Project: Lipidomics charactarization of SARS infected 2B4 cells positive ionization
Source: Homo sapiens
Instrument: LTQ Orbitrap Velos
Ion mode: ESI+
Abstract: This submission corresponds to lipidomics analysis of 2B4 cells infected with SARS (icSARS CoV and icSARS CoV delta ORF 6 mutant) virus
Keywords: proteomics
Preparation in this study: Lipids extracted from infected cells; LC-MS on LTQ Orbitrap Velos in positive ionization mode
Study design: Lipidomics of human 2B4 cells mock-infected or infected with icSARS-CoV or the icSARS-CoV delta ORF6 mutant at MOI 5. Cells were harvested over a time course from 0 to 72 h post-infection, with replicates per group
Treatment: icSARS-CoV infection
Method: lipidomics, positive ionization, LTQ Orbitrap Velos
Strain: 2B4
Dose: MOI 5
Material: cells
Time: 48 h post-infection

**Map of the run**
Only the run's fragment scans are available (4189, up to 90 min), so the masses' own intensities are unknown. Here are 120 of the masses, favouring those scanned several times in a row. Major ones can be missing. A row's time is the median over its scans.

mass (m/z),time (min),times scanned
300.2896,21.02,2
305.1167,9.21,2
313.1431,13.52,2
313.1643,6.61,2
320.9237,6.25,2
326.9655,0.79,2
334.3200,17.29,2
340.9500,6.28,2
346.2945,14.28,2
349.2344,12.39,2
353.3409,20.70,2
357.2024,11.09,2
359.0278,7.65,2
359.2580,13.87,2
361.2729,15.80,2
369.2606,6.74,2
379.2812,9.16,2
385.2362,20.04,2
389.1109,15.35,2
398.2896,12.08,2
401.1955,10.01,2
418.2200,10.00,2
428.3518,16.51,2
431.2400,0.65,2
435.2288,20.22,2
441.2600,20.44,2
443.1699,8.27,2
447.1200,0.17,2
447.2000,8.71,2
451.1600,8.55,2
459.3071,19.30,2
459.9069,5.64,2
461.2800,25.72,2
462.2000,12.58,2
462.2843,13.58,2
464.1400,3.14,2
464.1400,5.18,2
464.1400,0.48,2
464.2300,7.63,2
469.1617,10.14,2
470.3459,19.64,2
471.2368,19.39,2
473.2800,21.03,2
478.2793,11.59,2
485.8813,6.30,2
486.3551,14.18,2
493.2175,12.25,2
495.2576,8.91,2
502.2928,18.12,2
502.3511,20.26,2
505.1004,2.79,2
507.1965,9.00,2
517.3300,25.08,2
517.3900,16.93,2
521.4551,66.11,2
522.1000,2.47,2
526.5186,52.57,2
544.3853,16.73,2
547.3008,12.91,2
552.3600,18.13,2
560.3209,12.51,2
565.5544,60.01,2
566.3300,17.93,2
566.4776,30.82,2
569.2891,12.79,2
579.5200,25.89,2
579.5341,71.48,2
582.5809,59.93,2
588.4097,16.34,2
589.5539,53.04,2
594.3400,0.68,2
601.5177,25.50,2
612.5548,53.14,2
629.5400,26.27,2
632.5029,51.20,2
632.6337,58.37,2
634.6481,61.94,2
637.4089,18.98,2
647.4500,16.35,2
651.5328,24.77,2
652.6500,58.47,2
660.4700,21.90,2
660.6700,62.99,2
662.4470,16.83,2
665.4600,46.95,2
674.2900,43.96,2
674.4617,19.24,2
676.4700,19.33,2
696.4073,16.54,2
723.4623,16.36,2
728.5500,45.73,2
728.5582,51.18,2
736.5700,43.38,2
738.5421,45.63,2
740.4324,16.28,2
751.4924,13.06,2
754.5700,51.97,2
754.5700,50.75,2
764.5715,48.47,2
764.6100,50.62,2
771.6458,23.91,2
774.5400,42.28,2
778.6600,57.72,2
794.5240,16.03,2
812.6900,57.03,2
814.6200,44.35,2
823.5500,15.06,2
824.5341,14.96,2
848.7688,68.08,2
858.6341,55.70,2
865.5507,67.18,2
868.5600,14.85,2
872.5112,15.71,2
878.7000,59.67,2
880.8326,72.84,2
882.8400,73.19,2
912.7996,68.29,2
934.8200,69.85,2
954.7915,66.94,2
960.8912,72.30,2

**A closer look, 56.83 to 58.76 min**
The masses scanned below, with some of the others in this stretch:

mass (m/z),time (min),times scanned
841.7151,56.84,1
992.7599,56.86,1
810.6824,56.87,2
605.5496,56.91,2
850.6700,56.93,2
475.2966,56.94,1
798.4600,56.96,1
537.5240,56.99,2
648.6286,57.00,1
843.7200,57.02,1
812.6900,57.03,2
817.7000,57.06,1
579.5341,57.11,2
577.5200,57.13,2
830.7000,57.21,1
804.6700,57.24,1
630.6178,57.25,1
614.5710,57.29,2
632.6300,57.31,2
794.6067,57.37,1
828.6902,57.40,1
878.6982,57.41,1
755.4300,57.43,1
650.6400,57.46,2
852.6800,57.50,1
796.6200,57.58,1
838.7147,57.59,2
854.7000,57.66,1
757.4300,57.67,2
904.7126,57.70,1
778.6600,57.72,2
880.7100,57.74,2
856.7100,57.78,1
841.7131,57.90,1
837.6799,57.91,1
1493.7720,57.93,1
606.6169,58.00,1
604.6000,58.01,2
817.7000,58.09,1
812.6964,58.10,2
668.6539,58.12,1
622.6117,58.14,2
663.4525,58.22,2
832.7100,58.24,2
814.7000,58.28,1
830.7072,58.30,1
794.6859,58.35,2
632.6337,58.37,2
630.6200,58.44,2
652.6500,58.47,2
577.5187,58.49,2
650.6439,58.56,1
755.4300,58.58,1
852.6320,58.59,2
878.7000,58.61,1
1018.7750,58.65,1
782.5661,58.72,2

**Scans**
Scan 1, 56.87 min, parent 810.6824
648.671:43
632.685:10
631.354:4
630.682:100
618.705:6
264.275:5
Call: Ion formula probably C48H92NO8+. This scan alone may not settle the call.

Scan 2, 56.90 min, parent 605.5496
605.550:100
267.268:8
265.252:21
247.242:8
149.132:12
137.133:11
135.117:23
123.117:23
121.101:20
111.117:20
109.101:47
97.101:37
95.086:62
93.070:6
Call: The ion is C39H73O4+. Likely class: Glycerolipids.
Peak assignments: 93.070 = C7H9+; 95.086 = C7H11+; 97.101 = C7H13+; 109.101 = C8H13+; 111.117 = C8H15+; 121.101 = C9H13+; 123.117 = C9H15+; 135.117 = C10H15+; 137.133 = C10H17+; 149.132 = C11H17+; 247.242 = C18H31+; 265.252 = C18H33O+; 267.268 = C18H35O+; 605.550 = C39H73O4+ precursor

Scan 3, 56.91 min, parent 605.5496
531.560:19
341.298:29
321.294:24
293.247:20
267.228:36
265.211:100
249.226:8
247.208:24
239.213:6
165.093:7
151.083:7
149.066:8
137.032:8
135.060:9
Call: The ion is C39H73O4+. This scan alone may not settle the call.

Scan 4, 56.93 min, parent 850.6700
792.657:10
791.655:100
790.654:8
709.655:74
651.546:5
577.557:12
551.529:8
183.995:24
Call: Ion formula probably C50H93NO7P+. This scan alone may not settle the call.
Peak assignments: 577.557 = C38H73O3+; 651.546 = C40H76O4P+; 791.655 = C48H90NO5P+•

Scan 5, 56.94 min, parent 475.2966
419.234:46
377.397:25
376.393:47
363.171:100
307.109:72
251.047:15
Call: C28H44O4P+; most likely C28H43O4P as [M+H]+. No structure assigned. Likely class: Organic phosphoric acids and derivatives.
Peak assignments: 251.047 = C12H12O4P+; 307.109 = C16H20O4P+; 363.171 = C20H28O4P+; 419.234 = C24H36O4P+ loss of C4H8
Possible structures for C28H43O4P [M+H]+ (probability): bis(2,4-ditert-butylphenyl) hydrogen phosphate, CC(C)(C)c1ccc(OP(=O)(O)Oc2ccc(C(C)(C)C)cc2C(C)(C)C)c(C(C)(C)C)c1 (35%); none of these (65%)

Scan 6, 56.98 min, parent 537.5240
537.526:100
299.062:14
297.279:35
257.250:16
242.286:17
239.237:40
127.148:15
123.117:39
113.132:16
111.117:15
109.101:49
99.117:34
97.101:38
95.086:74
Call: Small ions: 127.148 C9H19+, 123.117 C9H15+, 113.132 C8H17+, 111.117 C8H15+, 109.101 C8H13+, 99.117 C7H15+, 97.101 C7H13+, 95.086 C7H11+. Tentative formulas, best first: C35H69O3+ 0.49. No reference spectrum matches.

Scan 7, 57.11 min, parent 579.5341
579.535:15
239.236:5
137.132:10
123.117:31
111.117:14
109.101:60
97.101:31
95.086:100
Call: Ion formula probably C37H71O4+.
Peak assignments: 95.086 = C7H11+; 97.101 = C7H13+; 109.101 = C8H13+; 111.117 = C8H15+; 123.117 = C9H15+; 137.132 = C10H17+; 239.236 = C16H31O+; 579.535 = C37H71O4+ precursor

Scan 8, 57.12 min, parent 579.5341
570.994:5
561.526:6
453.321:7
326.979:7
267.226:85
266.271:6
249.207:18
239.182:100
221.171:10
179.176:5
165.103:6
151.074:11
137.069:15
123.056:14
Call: The ion is C37H71O4+. This scan alone may not settle the call.

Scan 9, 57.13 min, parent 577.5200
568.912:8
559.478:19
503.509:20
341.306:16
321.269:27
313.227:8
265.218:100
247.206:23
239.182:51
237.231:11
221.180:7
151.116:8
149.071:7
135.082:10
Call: The ion is C37H69O4+. This scan alone may not settle the call.

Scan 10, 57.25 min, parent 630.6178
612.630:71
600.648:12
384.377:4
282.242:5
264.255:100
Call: Ion formula probably C42H80NO2+. This scan alone may not settle the call. Some main peaks are unassigned, so the spectrum may be mixed.

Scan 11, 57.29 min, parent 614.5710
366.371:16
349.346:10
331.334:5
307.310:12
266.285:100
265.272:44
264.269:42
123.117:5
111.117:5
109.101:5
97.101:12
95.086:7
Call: Ion formula probably C37H76NO5+. This scan alone may not settle the call.
Peak assignments: 95.086 = C7H11+; 97.101 = C7H13+; 109.101 = C8H13+; 111.117 = C8H15+; 123.117 = C9H15+; 264.269 = C18H34N+; 266.285 = C18H36N+; 331.334 = C24H43+; 366.371 = C24H48NO+

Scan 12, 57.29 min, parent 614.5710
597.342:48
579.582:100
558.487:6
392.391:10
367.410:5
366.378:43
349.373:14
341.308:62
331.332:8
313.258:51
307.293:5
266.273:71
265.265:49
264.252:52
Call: Ion formula probably C37H76NO5+.

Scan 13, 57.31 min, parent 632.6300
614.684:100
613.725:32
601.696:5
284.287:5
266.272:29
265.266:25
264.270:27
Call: Ion formula probably C42H82NO2+. This scan alone may not settle the call. Some main peaks are unassigned, so the spectrum may be mixed.

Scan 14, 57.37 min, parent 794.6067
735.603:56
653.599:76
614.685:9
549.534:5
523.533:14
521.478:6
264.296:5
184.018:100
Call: Ion formula probably C46H85NO7P+. This scan alone may not settle the call.
Peak assignments: 653.599 = C41H82O3P+; 735.603 = C45H84O5P+ loss of CHNO2

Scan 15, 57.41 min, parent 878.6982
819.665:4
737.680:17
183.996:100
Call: Ion formula probably C52H97NO7P+.

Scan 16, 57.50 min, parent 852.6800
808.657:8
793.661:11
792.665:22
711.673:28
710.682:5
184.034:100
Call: Ion formula probably C50H95NO7P+. This scan alone may not settle the call.

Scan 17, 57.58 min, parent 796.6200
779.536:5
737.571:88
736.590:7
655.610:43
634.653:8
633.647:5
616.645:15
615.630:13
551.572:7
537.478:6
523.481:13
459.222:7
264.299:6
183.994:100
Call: Ion formula probably C46H87NO7P+. Likely class: Glycerophospholipids.
Peak assignments: 737.571 = C43H80NO6P+•

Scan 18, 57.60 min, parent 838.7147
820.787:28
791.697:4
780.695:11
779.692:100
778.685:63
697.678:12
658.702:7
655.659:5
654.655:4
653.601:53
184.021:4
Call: Ion formula probably C50H96NO8+. This scan alone may not settle the call.

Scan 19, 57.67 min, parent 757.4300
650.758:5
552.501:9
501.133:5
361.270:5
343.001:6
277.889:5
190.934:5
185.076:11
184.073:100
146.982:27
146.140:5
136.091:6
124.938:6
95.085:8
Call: Small ions: 146.140 C5H16N5+, 95.085 C7H11+. No confident formula. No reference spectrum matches.

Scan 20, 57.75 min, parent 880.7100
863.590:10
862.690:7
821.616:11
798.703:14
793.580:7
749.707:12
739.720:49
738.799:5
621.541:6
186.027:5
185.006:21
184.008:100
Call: [M+H]+ of PC O-44:4, C52H98NO7P. This scan alone may not settle the call.
Peak assignments: 749.707 = C51H91NO2+•

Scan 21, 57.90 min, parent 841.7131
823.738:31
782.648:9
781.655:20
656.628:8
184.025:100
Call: Ion formula probably C49H98N2O6P+.

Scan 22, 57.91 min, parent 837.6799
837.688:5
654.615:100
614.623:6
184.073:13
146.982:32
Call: Likely the lipid SM 42:1;O2 (C47H95N2O6P, [M+Na]+).
Peak assignments: 146.982 = C2H5NaO4P+; 837.688 = C47H95N2NaO6P+ precursor

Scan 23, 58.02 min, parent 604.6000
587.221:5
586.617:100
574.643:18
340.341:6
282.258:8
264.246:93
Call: Ion formula probably C40H78NO2+. This scan alone may not settle the call. Some main peaks are unassigned, so the spectrum may be mixed.

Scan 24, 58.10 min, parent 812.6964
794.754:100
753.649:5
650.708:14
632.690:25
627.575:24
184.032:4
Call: The ion is C48H94NO8+. This scan alone may not settle the call. Some main peaks are unassigned, so the spectrum may be mixed.

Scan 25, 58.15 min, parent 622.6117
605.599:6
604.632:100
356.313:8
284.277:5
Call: Ion formula probably C40H80NO3+. Some main peaks are unassigned, so the spectrum may be mixed.

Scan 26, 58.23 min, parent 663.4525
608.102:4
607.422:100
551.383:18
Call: The ion is C42H64O4P+. This scan alone may not settle the call.

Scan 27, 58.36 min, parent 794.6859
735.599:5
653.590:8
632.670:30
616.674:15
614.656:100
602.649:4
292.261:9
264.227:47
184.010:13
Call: C48H92NO7+; most likely C48H93NO8 as [M+H-H2O]+. No structure assigned. This scan alone may not settle the call.
Peak assignments: 614.656 = C43H84N+; 616.674 = C43H86N+; 632.670 = C43H86NO+

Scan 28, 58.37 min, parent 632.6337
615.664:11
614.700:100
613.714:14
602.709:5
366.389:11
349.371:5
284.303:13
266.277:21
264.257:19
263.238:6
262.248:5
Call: Ion formula probably C42H82NO2+. This scan alone may not settle the call.

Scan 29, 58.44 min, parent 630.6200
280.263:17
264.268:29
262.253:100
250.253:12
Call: A weak lead: Cer 42:2;O2, C42H81NO3, [M+H-H2O]+.
Peak assignments: 250.253 = C17H32N+; 262.253 = C18H32N+; 264.268 = C18H34N+; 280.263 = C18H34NO+

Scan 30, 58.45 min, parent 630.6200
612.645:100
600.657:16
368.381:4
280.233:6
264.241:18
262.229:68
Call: The ion is C42H80NO2+. This scan alone may not settle the call. Some main peaks are unassigned, so the spectrum may be mixed.

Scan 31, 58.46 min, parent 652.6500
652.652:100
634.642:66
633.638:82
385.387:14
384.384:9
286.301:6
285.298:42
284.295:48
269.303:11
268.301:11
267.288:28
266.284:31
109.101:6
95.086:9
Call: The ion is C42H84NO3+. The selected precursor is its M+2 isotope peak.

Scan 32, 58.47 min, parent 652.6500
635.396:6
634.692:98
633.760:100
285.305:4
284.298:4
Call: Ion formula probably C42H84NO3+. The selected precursor is its M+2 isotope peak.

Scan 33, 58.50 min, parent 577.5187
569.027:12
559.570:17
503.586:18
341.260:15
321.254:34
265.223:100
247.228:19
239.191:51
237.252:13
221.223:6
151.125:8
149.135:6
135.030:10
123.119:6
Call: Ion formula probably C37H69O4+. Some main peaks are unassigned, so the spectrum may be mixed.

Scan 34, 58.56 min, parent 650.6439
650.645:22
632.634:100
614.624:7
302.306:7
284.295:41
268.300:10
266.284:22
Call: A weak lead: Cer 42:1;O2, C42H83NO3, [M+H]+.
Peak assignments: 266.284 = C18H36N+; 268.300 = C18H38N+; 284.295 = C18H38NO+; 302.306 = C18H40NO2+; 614.624 = C42H80NO+ loss of 2 H2O; 632.634 = C42H82NO2+ loss of H2O; 650.645 = C42H84NO3+ precursor

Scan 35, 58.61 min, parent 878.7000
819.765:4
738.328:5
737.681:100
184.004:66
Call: Ion formula probably C52H97NO7P+. This scan alone may not settle the call.
Peak assignments: 737.681 = C50H89O3+

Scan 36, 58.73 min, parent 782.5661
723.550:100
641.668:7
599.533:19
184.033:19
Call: A weak lead: PC 34:1, C42H82NO8P, [M+Na]+.

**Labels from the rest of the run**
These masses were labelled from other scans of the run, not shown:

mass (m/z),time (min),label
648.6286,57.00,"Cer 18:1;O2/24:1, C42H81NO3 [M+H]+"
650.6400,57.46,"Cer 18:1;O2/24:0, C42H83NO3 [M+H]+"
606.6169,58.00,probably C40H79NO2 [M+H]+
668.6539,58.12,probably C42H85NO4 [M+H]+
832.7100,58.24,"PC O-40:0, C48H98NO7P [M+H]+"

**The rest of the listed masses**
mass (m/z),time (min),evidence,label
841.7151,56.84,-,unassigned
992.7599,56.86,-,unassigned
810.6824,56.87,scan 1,tentatively C48H92NO8+
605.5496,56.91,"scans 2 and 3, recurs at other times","C39H73O4+ (perhaps background, or a peak's tail)"
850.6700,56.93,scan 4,tentatively C50H93NO7P+
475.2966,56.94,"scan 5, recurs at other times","probably C28H43O4P [M+H]+ (perhaps background, or a peak's tail)"
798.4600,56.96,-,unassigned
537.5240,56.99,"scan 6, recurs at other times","unassigned (perhaps background, or a peak's tail)"
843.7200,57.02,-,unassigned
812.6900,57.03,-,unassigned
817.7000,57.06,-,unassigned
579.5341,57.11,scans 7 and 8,tentatively C37H71O4+
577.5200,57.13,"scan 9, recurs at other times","probably C37H69O4+ (perhaps background, or a peak's tail)"
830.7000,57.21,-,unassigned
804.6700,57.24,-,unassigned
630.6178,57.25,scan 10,tentatively C42H80NO2+ (the spectrum may be mixed)
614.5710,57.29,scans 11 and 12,tentatively C37H76NO5+
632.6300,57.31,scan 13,tentatively C42H82NO2+ (the spectrum may be mixed)
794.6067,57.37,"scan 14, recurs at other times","tentatively C46H85NO7P+ (perhaps background, or a peak's tail)"
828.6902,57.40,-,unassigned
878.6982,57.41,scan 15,tentatively C52H97NO7P+
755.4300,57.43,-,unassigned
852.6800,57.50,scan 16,tentatively C50H95NO7P+
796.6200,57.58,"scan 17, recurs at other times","tentatively C46H87NO7P+ (perhaps background, or a peak's tail)"
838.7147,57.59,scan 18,tentatively C50H96NO8+
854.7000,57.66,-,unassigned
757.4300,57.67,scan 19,unassigned
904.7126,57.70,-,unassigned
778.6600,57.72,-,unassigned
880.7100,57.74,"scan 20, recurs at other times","likely PC O-44:4, C52H98NO7P [M+H]+ (perhaps background, or a peak's tail)"
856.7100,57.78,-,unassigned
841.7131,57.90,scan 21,tentatively C49H98N2O6P+
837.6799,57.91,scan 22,"likely SM 42:1;O2, C47H95N2O6P [M+Na]+"
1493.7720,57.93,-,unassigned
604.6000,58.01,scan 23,tentatively C40H78NO2+ (the spectrum may be mixed)
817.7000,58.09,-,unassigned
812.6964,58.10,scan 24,probably C48H94NO8+ (the spectrum may be mixed)
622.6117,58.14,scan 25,tentatively C40H80NO3+ (the spectrum may be mixed)
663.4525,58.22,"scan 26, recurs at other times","probably C42H64O4P+ (perhaps background, or a peak's tail)"
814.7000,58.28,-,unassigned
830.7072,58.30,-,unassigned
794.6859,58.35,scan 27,probably C48H93NO8 [M+H-H2O]+
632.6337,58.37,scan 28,tentatively C42H82NO2+
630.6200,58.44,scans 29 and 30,"tentatively Cer 42:2;O2, C42H81NO3 [M+H-H2O]+"
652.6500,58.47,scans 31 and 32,perhaps an isotope peak of C42H84NO3+
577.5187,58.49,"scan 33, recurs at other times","tentatively C37H69O4+ (the spectrum may be mixed) (perhaps background, or a peak's tail)"
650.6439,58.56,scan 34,"tentatively Cer 42:1;O2, C42H83NO3 [M+H]+"
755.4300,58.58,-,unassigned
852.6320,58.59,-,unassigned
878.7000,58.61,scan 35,tentatively C52H97NO7P+
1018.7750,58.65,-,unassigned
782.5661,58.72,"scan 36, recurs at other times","tentatively PC 34:1, C42H82NO8P [M+Na]+ (perhaps background, or a peak's tail)"